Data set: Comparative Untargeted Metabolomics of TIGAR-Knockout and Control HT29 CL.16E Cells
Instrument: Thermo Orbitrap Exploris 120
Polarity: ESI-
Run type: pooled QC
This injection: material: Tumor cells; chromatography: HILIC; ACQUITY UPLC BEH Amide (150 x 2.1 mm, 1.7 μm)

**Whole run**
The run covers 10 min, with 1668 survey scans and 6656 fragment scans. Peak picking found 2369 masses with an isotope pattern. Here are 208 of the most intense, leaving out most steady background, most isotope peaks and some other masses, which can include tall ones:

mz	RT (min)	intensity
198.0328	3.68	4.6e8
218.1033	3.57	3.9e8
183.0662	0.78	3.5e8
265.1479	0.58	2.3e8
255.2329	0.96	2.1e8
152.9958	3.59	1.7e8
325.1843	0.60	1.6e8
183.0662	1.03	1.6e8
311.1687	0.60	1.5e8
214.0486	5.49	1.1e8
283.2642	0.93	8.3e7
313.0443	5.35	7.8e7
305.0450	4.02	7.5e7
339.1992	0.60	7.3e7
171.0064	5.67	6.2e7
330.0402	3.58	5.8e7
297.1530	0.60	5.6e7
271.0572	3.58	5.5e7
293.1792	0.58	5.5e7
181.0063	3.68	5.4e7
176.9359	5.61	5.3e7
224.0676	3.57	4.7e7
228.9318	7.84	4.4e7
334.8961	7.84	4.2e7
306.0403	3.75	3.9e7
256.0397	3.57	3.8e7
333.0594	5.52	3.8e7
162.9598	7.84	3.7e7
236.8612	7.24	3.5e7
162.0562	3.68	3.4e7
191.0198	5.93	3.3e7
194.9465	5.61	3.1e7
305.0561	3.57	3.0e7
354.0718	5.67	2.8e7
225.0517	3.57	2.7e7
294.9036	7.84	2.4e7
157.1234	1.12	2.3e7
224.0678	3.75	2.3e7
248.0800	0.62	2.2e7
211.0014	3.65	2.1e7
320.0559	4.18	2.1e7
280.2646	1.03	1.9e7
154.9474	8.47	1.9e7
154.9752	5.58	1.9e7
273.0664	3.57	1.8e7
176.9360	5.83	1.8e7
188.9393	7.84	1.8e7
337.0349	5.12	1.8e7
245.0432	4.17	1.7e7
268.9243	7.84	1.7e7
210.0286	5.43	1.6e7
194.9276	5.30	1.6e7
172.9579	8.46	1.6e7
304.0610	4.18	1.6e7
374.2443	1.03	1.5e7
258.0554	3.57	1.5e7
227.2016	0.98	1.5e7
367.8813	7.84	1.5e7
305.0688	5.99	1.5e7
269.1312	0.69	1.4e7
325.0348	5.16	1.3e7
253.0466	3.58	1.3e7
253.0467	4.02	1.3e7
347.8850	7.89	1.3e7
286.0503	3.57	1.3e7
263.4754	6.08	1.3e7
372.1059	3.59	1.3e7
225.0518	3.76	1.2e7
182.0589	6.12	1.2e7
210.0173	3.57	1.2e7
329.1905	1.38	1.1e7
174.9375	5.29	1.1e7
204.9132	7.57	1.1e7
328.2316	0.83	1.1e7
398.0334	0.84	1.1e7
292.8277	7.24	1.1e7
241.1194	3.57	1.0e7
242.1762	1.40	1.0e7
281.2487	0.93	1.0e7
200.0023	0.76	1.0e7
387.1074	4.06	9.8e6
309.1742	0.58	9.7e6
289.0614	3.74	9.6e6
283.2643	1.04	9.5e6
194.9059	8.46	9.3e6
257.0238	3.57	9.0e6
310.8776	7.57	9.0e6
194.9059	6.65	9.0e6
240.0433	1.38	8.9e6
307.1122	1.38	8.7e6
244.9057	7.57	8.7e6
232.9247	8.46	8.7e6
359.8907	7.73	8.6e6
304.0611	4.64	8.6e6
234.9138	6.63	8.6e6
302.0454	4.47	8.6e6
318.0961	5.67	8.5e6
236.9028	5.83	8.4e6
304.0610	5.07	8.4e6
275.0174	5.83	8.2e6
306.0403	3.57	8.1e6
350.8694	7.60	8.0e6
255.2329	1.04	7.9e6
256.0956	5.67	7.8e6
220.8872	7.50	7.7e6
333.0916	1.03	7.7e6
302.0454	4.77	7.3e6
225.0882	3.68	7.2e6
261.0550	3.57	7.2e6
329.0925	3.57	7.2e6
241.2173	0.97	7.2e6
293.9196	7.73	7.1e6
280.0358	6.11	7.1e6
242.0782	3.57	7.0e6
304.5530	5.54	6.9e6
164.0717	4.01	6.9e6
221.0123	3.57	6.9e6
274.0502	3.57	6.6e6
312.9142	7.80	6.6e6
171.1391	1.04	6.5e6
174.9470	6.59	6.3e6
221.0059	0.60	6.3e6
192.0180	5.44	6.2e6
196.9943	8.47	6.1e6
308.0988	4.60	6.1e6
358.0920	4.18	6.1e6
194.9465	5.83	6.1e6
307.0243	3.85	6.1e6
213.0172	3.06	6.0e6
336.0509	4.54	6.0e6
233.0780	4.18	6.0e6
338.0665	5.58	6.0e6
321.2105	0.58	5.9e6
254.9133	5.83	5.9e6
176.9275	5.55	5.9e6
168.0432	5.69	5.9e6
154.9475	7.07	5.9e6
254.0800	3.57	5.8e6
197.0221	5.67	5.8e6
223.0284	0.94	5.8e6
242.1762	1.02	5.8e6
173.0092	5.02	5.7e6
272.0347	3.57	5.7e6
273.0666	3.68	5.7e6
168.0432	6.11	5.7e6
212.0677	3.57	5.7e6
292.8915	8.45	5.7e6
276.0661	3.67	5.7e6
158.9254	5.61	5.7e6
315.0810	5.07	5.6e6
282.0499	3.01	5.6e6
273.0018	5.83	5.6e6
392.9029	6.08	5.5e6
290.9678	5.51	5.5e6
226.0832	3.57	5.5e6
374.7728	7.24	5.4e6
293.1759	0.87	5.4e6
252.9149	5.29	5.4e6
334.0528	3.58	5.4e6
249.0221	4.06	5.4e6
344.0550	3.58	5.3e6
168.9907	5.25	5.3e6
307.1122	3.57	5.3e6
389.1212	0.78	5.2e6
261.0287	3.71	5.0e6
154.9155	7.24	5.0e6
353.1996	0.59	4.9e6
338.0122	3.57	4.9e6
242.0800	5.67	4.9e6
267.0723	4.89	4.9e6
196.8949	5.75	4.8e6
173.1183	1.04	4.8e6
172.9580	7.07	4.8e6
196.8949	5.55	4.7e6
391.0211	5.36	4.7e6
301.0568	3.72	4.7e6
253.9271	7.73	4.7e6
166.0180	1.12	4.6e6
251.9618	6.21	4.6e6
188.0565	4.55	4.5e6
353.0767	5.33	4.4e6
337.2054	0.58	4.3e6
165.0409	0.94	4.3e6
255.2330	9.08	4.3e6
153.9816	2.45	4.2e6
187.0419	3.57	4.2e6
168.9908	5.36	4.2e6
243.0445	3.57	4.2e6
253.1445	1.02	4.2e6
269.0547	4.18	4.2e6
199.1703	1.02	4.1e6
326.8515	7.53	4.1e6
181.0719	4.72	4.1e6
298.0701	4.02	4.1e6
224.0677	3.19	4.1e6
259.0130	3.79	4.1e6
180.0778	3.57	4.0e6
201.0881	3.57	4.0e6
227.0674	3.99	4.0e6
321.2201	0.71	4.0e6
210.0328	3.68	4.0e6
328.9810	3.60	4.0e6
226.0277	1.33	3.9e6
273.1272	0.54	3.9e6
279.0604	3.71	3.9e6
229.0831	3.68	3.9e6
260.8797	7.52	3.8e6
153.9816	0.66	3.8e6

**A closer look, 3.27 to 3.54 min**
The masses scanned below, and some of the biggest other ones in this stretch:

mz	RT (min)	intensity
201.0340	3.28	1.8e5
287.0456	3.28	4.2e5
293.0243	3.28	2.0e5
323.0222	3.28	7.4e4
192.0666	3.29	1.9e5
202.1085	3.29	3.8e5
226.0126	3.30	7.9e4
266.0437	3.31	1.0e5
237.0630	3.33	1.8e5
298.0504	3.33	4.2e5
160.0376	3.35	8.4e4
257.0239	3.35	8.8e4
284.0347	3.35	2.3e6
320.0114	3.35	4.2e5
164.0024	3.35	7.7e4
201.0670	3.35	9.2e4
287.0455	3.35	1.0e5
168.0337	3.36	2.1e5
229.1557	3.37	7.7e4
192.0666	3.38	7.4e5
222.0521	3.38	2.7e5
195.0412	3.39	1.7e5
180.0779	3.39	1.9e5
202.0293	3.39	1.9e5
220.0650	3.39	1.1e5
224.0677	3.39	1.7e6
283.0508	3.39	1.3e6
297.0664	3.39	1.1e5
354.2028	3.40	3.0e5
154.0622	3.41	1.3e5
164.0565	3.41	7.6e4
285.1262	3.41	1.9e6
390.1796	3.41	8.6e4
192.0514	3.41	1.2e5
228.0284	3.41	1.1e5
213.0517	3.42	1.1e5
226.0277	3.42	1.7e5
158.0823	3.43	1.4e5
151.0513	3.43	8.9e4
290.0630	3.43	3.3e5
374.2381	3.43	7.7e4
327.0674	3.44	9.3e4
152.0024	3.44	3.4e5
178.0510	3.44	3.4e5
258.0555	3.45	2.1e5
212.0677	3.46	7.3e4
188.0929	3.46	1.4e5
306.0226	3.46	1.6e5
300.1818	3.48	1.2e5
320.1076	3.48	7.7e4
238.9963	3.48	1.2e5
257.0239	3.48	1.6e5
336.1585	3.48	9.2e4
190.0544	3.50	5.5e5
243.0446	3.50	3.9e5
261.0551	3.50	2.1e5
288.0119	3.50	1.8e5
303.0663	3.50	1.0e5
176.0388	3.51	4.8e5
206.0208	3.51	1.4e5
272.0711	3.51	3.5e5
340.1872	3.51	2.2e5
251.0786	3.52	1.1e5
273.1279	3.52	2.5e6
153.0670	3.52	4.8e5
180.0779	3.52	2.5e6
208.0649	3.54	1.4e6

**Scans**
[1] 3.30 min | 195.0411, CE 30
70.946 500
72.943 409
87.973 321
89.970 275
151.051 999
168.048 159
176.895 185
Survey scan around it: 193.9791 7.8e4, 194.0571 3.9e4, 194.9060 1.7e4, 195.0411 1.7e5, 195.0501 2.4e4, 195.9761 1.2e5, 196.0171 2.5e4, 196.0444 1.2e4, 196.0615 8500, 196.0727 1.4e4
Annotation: The ion is C8H7N2O4-. Much of the strong signal is not assigned to this ion.

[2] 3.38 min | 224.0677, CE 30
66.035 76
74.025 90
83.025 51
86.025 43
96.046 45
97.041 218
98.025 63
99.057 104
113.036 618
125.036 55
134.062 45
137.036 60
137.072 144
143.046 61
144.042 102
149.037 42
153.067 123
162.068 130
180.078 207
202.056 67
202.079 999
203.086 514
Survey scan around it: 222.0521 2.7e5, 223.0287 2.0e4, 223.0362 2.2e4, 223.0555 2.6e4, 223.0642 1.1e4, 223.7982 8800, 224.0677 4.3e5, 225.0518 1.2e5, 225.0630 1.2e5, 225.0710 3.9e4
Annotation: Likely formula C9H11N3O4 ([M-H]-, ion C9H10N3O4-). Likely class: Carboxylic acids and derivatives.
Assigned peaks:
- 66.035 C4H4N- (C5H6N2O4 lost)
- 74.025 C2H4NO2- (C7H6N2O2 lost)
- 83.025 C3H3N2O- (C6H7NO3 lost)
- 86.025 C3H4NO2- (C6H6N2O2 lost)
- 96.046 C5H6NO- (C4H4N2O3 lost)
- 97.041 C4H5N2O- (C5H5NO3 lost)
- 98.025 C4H4NO2- (C5H6N2O2 lost)
- 99.057 C4H7N2O- (C5H3NO3 lost)
- 113.036 C4H5N2O2- (C5H5NO2 lost)
- 125.036 C5H5N2O2- (C4H5NO2 lost)
- 134.062 C8H8NO- (CH2N2O3 lost)
- 137.036 C6H5N2O2- (C3H5NO2 lost)
- 137.072 C7H9N2O- (C2HNO3 lost)
- 143.046 C5H7N2O3- (C4H3NO lost)
- 144.042 C4H6N3O3- (C5H4O lost)
- 153.067 C7H9N2O2- (C2HNO2 lost)
- 162.068 C8H8N3O- (CH2O3 lost)
- 180.078 C8H10N3O2- (CO2 lost)

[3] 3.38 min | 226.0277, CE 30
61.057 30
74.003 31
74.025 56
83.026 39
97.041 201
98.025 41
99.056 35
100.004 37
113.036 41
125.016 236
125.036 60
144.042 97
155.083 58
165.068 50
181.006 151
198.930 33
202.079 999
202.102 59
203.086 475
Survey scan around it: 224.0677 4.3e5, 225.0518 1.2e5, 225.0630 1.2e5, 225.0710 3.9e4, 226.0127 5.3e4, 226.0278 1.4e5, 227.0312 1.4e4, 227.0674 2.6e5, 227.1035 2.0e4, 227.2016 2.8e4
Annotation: Likely formula C10H10ClNO3 ([M-H]-, ion C10H9ClNO3-). Much of the strong signal is not assigned to this ion.

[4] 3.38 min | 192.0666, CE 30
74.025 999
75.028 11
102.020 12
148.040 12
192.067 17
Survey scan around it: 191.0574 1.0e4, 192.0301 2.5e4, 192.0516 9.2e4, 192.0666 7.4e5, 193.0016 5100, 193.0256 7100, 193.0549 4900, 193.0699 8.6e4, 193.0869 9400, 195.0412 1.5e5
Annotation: Likely formula C10H11NO3 ([M-H]-, ion C10H10NO3-).
Candidates for C10H11NO3 [M-H]-, with the chance of each:
- Phenylacetylglycine, O=C(O)CNC(=O)Cc1ccccc1 (34%)
- other (66%)
Assigned peaks:
- 74.025 C2H4NO2- (C8H6O lost)
- 192.067 precursor

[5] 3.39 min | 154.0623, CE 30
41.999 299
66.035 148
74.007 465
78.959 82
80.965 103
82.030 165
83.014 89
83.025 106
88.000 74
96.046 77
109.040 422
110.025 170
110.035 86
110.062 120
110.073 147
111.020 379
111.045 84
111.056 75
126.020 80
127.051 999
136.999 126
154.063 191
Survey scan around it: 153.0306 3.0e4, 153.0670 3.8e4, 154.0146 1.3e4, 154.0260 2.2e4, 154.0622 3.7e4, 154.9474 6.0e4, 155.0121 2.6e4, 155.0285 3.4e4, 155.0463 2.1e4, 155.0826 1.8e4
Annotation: The ion is C6H8N3O2-.
Assigned peaks:
- 41.999 CNO- (C5H8N2O lost)
- 66.035 C4H4N- (C2H4N2O2 lost)
- 82.030 C4H4NO- (C2H4N2O lost)
- 83.014 C4H3O2- (C2H5N3 lost)
- 83.025 C3H3N2O- (C3H5NO lost)
- 96.046 C5H6NO- (CH2N2O lost)
- 109.040 C5H5N2O- (CH3NO lost)
- 110.025 C5H4NO2- (CH4N2 lost)
- 110.035 C4H4N3O- (C2H4O lost)
- 110.073 C5H8N3- (CO2 lost)
- 111.020 C4H3N2O2- (C2H5N lost)
- 111.056 C5H7N2O- (HNCO lost)
- 127.051 C5H7N2O2- (HCN lost)
- 154.063 precursor

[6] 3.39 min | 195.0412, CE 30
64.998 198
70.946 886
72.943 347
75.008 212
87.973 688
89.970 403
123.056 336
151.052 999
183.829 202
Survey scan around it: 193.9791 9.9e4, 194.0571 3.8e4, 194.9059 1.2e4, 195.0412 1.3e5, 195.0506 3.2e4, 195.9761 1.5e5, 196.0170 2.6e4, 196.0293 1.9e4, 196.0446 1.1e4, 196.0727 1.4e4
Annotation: The ion is C8H7N2O4-. Much of the strong signal is not assigned to this ion.

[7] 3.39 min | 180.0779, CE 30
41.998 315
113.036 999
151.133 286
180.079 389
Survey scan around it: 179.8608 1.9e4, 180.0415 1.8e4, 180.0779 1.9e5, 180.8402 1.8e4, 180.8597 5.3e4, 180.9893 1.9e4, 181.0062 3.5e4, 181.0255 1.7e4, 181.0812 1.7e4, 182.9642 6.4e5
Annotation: Likely formula C8H11N3O2 ([M-H]-, ion C8H10N3O2-).
Assigned peaks:
- 41.998 CNO- (C7H10N2O lost)
- 113.036 C4H5N2O2- (C4H5N lost)
- 180.079 precursor

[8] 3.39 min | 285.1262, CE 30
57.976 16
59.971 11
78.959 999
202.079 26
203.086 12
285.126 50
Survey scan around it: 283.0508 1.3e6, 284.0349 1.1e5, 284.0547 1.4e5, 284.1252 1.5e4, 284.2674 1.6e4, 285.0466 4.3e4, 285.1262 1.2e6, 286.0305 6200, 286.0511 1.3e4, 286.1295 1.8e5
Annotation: Best ion formula, uncertain: C14H22O4P-.
Candidates for C14H23O4P [M-H]-, with the chance of each:
- (2,4-ditert-butylphenyl) dihydrogen phosphate, CC(C)(C)c1ccc(OP(=O)(O)O)c(C(C)(C)C)c1 (15%)
- (4-octylphenyl) dihydrogen phosphate, CCCCCCCCc1ccc(OP(=O)(O)O)cc1 (4%)
- other (81%)
Assigned peaks:
- 78.959 O3P-
- 285.126 precursor

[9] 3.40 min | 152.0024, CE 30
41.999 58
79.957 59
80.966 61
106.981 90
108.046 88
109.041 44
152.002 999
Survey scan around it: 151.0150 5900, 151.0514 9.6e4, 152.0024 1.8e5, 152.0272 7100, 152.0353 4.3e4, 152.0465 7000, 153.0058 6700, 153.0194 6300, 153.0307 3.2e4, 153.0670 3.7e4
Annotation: The ion is C3H6NO4S-. A better scan would help confirm this.
Assigned peaks:
- 41.999 CNO- (C2H6O3S lost)
- 80.966 HO3S- (C3H5NO lost)
- 106.981 C2H3O3S- (CH3NO lost)
- 152.002 precursor

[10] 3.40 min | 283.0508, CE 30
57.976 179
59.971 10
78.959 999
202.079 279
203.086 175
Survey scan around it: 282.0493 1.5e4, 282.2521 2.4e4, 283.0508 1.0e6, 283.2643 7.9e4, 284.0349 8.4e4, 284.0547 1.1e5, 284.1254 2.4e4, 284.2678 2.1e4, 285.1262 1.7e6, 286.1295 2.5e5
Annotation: Candidate ion formulas, none certain: C9H17O6P2- 0.28.

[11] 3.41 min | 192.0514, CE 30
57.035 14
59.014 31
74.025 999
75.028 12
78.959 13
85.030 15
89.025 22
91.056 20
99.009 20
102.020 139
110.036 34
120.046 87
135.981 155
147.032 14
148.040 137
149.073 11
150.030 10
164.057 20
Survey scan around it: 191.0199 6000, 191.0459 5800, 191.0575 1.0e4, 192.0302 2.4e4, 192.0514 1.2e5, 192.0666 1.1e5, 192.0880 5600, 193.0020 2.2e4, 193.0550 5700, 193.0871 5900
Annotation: Likely formula C6H11NO6 ([M-H]-, ion C6H10NO6-). The spectrum may be mixed.
Candidates for C6H11NO6 [M-H]-, with the chance of each:
- 3,4,5,6-tetrahydroxy-6-(hydroxymethyl)piperidin-2-one, O=C1NC(O)(CO)C(O)C(O)C1O (17%)
- O=C1NC(O)(C(O)CO)C(O)C1O (4%)
- other (79%)
Assigned peaks:
- 74.025 C2H4NO2- (C4H6O4 lost)
- 102.020 C3H4NO3- (C3H6O3 lost)

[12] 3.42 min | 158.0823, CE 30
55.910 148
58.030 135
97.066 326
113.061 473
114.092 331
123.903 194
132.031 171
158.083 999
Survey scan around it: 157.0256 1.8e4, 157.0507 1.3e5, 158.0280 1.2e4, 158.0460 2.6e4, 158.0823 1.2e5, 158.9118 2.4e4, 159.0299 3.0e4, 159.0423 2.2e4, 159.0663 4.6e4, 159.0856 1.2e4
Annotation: Likely formula C7H13NO3 ([M-H]-, ion C7H12NO3-).
Candidates for C7H13NO3 [M-H]-, with the chance of each:
- 3-amino-5-methyl-2-oxohexanoic acid, CC(C)CC(N)C(=O)C(=O)O (7%)
- 7-amino-7-oxoheptanoic acid, NC(=O)CCCCCC(=O)O (4%)
- other (89%)
Assigned peaks:
- 58.030 C2H4NO- (C5H8O2 lost)
- 97.066 C6H9O- (CH3NO2 lost)
- 113.061 C6H9O2- (CH3NO lost)
- 114.092 C6H12NO- (CO2 lost)
- 158.083 precursor

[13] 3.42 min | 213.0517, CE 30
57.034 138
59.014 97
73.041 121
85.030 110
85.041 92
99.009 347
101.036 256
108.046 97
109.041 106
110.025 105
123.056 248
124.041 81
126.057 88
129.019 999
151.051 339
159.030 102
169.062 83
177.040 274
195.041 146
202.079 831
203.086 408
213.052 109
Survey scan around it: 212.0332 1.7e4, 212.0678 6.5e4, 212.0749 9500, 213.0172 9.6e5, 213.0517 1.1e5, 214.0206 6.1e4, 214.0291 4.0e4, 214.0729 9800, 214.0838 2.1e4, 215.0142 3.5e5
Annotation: Best ion formula, uncertain: C8H9N2O5-. The spectrum may be mixed.
Assigned peaks:
- 57.034 C3H5O- (C5H4N2O4 lost)
- 59.014 C2H3O2- (C6H6N2O3 lost)
- 73.041 C2H5N2O- (C6H4O4 lost)
- 85.030 C4H5O2- (C4H4N2O3 lost)
- 85.041 C3H5N2O- (C5H4O4 lost)
- 99.009 C4H3O3- (C4H6N2O2 lost)
- 101.036 C3H5N2O2- (C5H4O3 lost)
- 108.046 C6H6NO- (C2H3NO4 lost)
- 109.041 C5H5N2O- (C3H4O4 lost)
- 110.025 C5H4NO2- (C3H5NO3 lost)
- 123.056 C6H7N2O- (C2H2O4 lost)
- 124.041 C6H6NO2- (C2H3NO3 lost)
- 126.057 C6H8NO2- (C2HNO3 lost)
- 129.019 C5H5O4- (C3H4N2O lost)
- 151.051 C7H7N2O2- (CH2O3 lost)
- 159.030 C6H7O5- (C2H2N2 lost)
- 169.062 C7H9N2O3- (CO2 lost)
- 195.041 C8H7N2O4- (H2O lost)
- 213.052 precursor

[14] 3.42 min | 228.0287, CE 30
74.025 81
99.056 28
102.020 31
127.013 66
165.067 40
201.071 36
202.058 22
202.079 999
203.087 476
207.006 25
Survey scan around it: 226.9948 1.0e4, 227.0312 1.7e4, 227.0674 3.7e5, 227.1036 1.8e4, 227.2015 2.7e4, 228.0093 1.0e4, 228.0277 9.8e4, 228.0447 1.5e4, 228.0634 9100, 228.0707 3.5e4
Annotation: Best ion formula, uncertain: C5H11NO7P-. This ion alone may not settle the call. Much of the strong signal is not assigned to this ion. The spectrum may be mixed.

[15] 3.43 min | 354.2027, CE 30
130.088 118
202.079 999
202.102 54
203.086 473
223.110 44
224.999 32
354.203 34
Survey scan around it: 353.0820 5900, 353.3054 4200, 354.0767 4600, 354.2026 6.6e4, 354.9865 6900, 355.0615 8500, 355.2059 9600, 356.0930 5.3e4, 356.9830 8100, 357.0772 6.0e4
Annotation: By mass alone: 130.088 C6H12NO2-. Candidate ion formulas, none certain: C17H28N3O5- 0.10.

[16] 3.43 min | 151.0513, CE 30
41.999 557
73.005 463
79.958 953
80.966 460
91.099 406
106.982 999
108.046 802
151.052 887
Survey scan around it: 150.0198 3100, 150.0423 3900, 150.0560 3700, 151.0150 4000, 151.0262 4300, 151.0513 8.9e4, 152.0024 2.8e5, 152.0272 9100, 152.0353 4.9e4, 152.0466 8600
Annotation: The ion is C7H7N2O2-. A better scan would help confirm this. Much of the strong signal is not assigned to this ion.

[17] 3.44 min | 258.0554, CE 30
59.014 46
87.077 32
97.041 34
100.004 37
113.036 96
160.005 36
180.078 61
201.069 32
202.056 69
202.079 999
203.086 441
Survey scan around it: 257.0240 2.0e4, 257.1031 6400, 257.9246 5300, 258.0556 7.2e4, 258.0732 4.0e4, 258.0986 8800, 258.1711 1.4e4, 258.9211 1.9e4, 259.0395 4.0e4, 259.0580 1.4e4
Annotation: The ion is C9H12N3O4S-. A better scan would help confirm this. Much of the strong signal is not assigned to this ion. The spectrum may be mixed.

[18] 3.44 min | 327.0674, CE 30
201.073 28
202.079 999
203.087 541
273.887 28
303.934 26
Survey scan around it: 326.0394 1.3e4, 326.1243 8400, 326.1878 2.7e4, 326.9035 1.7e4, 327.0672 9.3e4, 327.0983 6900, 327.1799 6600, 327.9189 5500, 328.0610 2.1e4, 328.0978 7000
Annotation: Candidate ion formulas, none certain: C18H12FO5- 0.87. The first would be C18H13FO5 as [M-H]-.

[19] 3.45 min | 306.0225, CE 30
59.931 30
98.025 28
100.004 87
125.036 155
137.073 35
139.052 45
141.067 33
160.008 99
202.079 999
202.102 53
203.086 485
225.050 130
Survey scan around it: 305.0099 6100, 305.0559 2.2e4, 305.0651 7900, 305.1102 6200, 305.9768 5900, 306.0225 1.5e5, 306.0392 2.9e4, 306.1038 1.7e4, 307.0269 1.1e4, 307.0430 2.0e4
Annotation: By mass alone: 125.036 C5H5N2O2-, 100.004 C3H2NO3-.

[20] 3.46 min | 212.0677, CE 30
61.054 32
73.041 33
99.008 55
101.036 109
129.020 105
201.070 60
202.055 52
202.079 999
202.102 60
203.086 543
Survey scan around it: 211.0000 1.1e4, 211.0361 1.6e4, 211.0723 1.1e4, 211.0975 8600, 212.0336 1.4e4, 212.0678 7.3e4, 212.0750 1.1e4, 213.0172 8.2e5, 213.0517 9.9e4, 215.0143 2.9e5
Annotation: The ion is C8H10N3O4-. This ion alone may not settle the call. Much of the strong signal is not assigned to this ion.

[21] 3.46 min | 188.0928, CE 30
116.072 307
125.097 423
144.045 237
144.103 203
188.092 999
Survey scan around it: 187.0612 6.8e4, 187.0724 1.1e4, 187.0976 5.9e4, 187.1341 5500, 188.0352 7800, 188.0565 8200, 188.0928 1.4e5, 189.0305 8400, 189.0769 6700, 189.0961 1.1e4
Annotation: Likely formula C8H15NO4 ([M-H]-, ion C8H14NO4-).

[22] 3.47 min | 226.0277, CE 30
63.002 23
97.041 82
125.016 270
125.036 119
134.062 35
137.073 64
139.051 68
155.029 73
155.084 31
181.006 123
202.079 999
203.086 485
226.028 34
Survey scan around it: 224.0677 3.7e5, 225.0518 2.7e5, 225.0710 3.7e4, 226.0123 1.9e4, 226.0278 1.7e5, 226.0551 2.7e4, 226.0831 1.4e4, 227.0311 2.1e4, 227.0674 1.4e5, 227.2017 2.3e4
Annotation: Likely formula C10H10ClNO3 ([M-H]-, ion C10H9ClNO3-). Much of the strong signal is not assigned to this ion.

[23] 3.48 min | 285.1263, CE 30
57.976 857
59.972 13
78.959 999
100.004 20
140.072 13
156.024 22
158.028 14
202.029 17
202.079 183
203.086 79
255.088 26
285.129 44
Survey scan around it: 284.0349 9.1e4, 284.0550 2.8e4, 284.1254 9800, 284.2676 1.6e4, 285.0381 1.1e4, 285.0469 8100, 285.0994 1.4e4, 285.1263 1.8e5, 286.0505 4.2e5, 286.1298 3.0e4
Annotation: Best ion formula, uncertain: C14H22O4P-. Much of the strong signal is not assigned to this ion.

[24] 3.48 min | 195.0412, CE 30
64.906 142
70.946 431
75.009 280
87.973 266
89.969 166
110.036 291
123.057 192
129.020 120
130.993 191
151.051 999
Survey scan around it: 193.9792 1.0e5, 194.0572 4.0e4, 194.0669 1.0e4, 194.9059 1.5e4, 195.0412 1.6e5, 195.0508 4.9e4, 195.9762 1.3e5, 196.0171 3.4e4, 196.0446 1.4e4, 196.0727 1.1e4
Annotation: The ion is C8H7N2O4-.
Assigned peaks:
- 75.009 C2H3O3- (C6H4N2O lost)
- 110.036 C6H6O2-•
- 123.057 C6H7N2O- (C2O3 lost)
- 129.020 C5H5O4- (C3H2N2 lost)
- 151.051 C7H7N2O2- (CO2 lost)

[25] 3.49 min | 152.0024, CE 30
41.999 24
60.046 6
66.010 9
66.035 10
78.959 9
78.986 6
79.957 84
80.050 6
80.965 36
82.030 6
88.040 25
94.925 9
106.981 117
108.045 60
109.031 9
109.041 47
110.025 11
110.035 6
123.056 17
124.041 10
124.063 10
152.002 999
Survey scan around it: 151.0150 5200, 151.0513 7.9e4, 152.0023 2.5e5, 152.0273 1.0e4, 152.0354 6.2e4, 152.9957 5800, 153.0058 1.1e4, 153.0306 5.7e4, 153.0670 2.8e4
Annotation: The ion is C3H6NO4S-.
Assigned peaks:
- 41.999 CNO- (C2H6O3S lost)
- 60.046 C2H6NO- (CO3S lost)
- 78.986 CH3O2S- (C2H3NO2 lost)
- 80.965 HO3S- (C3H5NO lost)
- 88.040 C3H6NO2- (O2S lost)
- 106.981 C2H3O3S- (CH3NO lost)
- 152.002 precursor

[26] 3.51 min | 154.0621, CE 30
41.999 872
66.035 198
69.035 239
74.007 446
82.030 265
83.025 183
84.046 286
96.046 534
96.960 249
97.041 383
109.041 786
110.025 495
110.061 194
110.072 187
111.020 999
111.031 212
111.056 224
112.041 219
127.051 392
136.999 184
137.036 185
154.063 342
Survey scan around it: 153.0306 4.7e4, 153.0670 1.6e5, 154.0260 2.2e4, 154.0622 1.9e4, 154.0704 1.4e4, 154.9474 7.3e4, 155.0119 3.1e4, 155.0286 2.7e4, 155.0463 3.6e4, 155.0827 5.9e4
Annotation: The ion is C6H8N3O2-.
Assigned peaks:
- 41.999 CNO- (C5H8N2O lost)
- 66.035 C4H4N- (C2H4N2O2 lost)
- 69.035 C4H5O- (C2H3N3O lost)
- 82.030 C4H4NO- (C2H4N2O lost)
- 83.025 C3H3N2O- (C3H5NO lost)
- 84.046 C4H6NO- (C2H2N2O lost)
- 96.046 C5H6NO- (CH2N2O lost)
- 97.041 C4H5N2O- (C2H3NO lost)
- 109.041 C5H5N2O- (CH3NO lost)
- 110.025 C5H4NO2- (CH4N2 lost)
- 110.072 C5H8N3- (CO2 lost)
- 111.020 C4H3N2O2- (C2H5N lost)
- 111.056 C5H7N2O- (HNCO lost)
- 112.041 C5H6NO2- (CH2N2 lost)
- 127.051 C5H7N2O2- (HCN lost)
- 137.036 C6H5N2O2- (NH3 lost)
- 154.063 precursor

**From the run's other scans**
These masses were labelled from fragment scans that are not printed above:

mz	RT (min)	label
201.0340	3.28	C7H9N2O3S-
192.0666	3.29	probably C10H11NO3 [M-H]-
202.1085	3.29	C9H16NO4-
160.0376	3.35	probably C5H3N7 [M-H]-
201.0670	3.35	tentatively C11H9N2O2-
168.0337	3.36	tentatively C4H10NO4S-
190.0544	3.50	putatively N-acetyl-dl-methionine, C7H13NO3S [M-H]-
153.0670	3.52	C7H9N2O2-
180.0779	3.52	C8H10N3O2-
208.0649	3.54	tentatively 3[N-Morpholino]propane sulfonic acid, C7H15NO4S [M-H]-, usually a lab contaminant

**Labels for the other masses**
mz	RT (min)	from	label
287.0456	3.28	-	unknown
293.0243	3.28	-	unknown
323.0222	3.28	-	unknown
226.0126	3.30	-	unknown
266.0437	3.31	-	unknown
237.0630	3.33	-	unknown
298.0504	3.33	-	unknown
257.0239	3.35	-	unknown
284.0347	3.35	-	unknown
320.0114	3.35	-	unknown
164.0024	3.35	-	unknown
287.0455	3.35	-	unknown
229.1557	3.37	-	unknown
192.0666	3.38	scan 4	probably C10H11NO3 [M-H]-
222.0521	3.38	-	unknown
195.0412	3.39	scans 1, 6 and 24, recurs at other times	probably C8H7N2O4- (the spectrum may be mixed) (perhaps background, or a peak's tail)
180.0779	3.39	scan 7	probably C8H11N3O2 [M-H]-
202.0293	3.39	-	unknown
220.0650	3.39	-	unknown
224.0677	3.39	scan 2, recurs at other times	probably C9H11N3O4 [M-H]- (perhaps background, or a peak's tail)
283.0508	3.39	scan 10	unknown
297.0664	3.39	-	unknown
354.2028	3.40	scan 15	unknown
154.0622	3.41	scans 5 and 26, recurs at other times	C6H8N3O2- (perhaps background, or a peak's tail)
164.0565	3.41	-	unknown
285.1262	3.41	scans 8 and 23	tentatively C14H22O4P-
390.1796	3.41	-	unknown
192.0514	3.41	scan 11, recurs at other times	probably C6H11NO6 [M-H]- (the spectrum may be mixed) (perhaps background, or a peak's tail)
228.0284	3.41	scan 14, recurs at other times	tentatively C5H11NO7P- (the spectrum may be mixed) (perhaps background, or a peak's tail)
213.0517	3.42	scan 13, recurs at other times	tentatively C8H9N2O5- (the spectrum may be mixed) (perhaps background, or a peak's tail)
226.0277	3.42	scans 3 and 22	probably C10H10ClNO3 [M-H]- (the spectrum may be mixed)
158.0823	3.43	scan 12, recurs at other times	probably C7H13NO3 [M-H]- (perhaps background, or a peak's tail)
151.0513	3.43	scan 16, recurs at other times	probably C7H7N2O2- (the spectrum may be mixed) (perhaps background, or a peak's tail)
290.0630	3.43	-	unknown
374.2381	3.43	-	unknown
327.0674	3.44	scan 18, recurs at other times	unknown (perhaps background, or a peak's tail)
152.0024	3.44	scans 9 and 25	probably C3H6NO4S-
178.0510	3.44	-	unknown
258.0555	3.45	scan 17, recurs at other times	probably C9H12N3O4S- (the spectrum may be mixed) (perhaps background, or a peak's tail)
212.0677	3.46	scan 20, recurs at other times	probably C8H10N3O4- (the spectrum may be mixed) (perhaps background, or a peak's tail)
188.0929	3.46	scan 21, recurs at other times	probably C8H15NO4 [M-H]- (perhaps background, or a peak's tail)
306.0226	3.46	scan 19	unknown
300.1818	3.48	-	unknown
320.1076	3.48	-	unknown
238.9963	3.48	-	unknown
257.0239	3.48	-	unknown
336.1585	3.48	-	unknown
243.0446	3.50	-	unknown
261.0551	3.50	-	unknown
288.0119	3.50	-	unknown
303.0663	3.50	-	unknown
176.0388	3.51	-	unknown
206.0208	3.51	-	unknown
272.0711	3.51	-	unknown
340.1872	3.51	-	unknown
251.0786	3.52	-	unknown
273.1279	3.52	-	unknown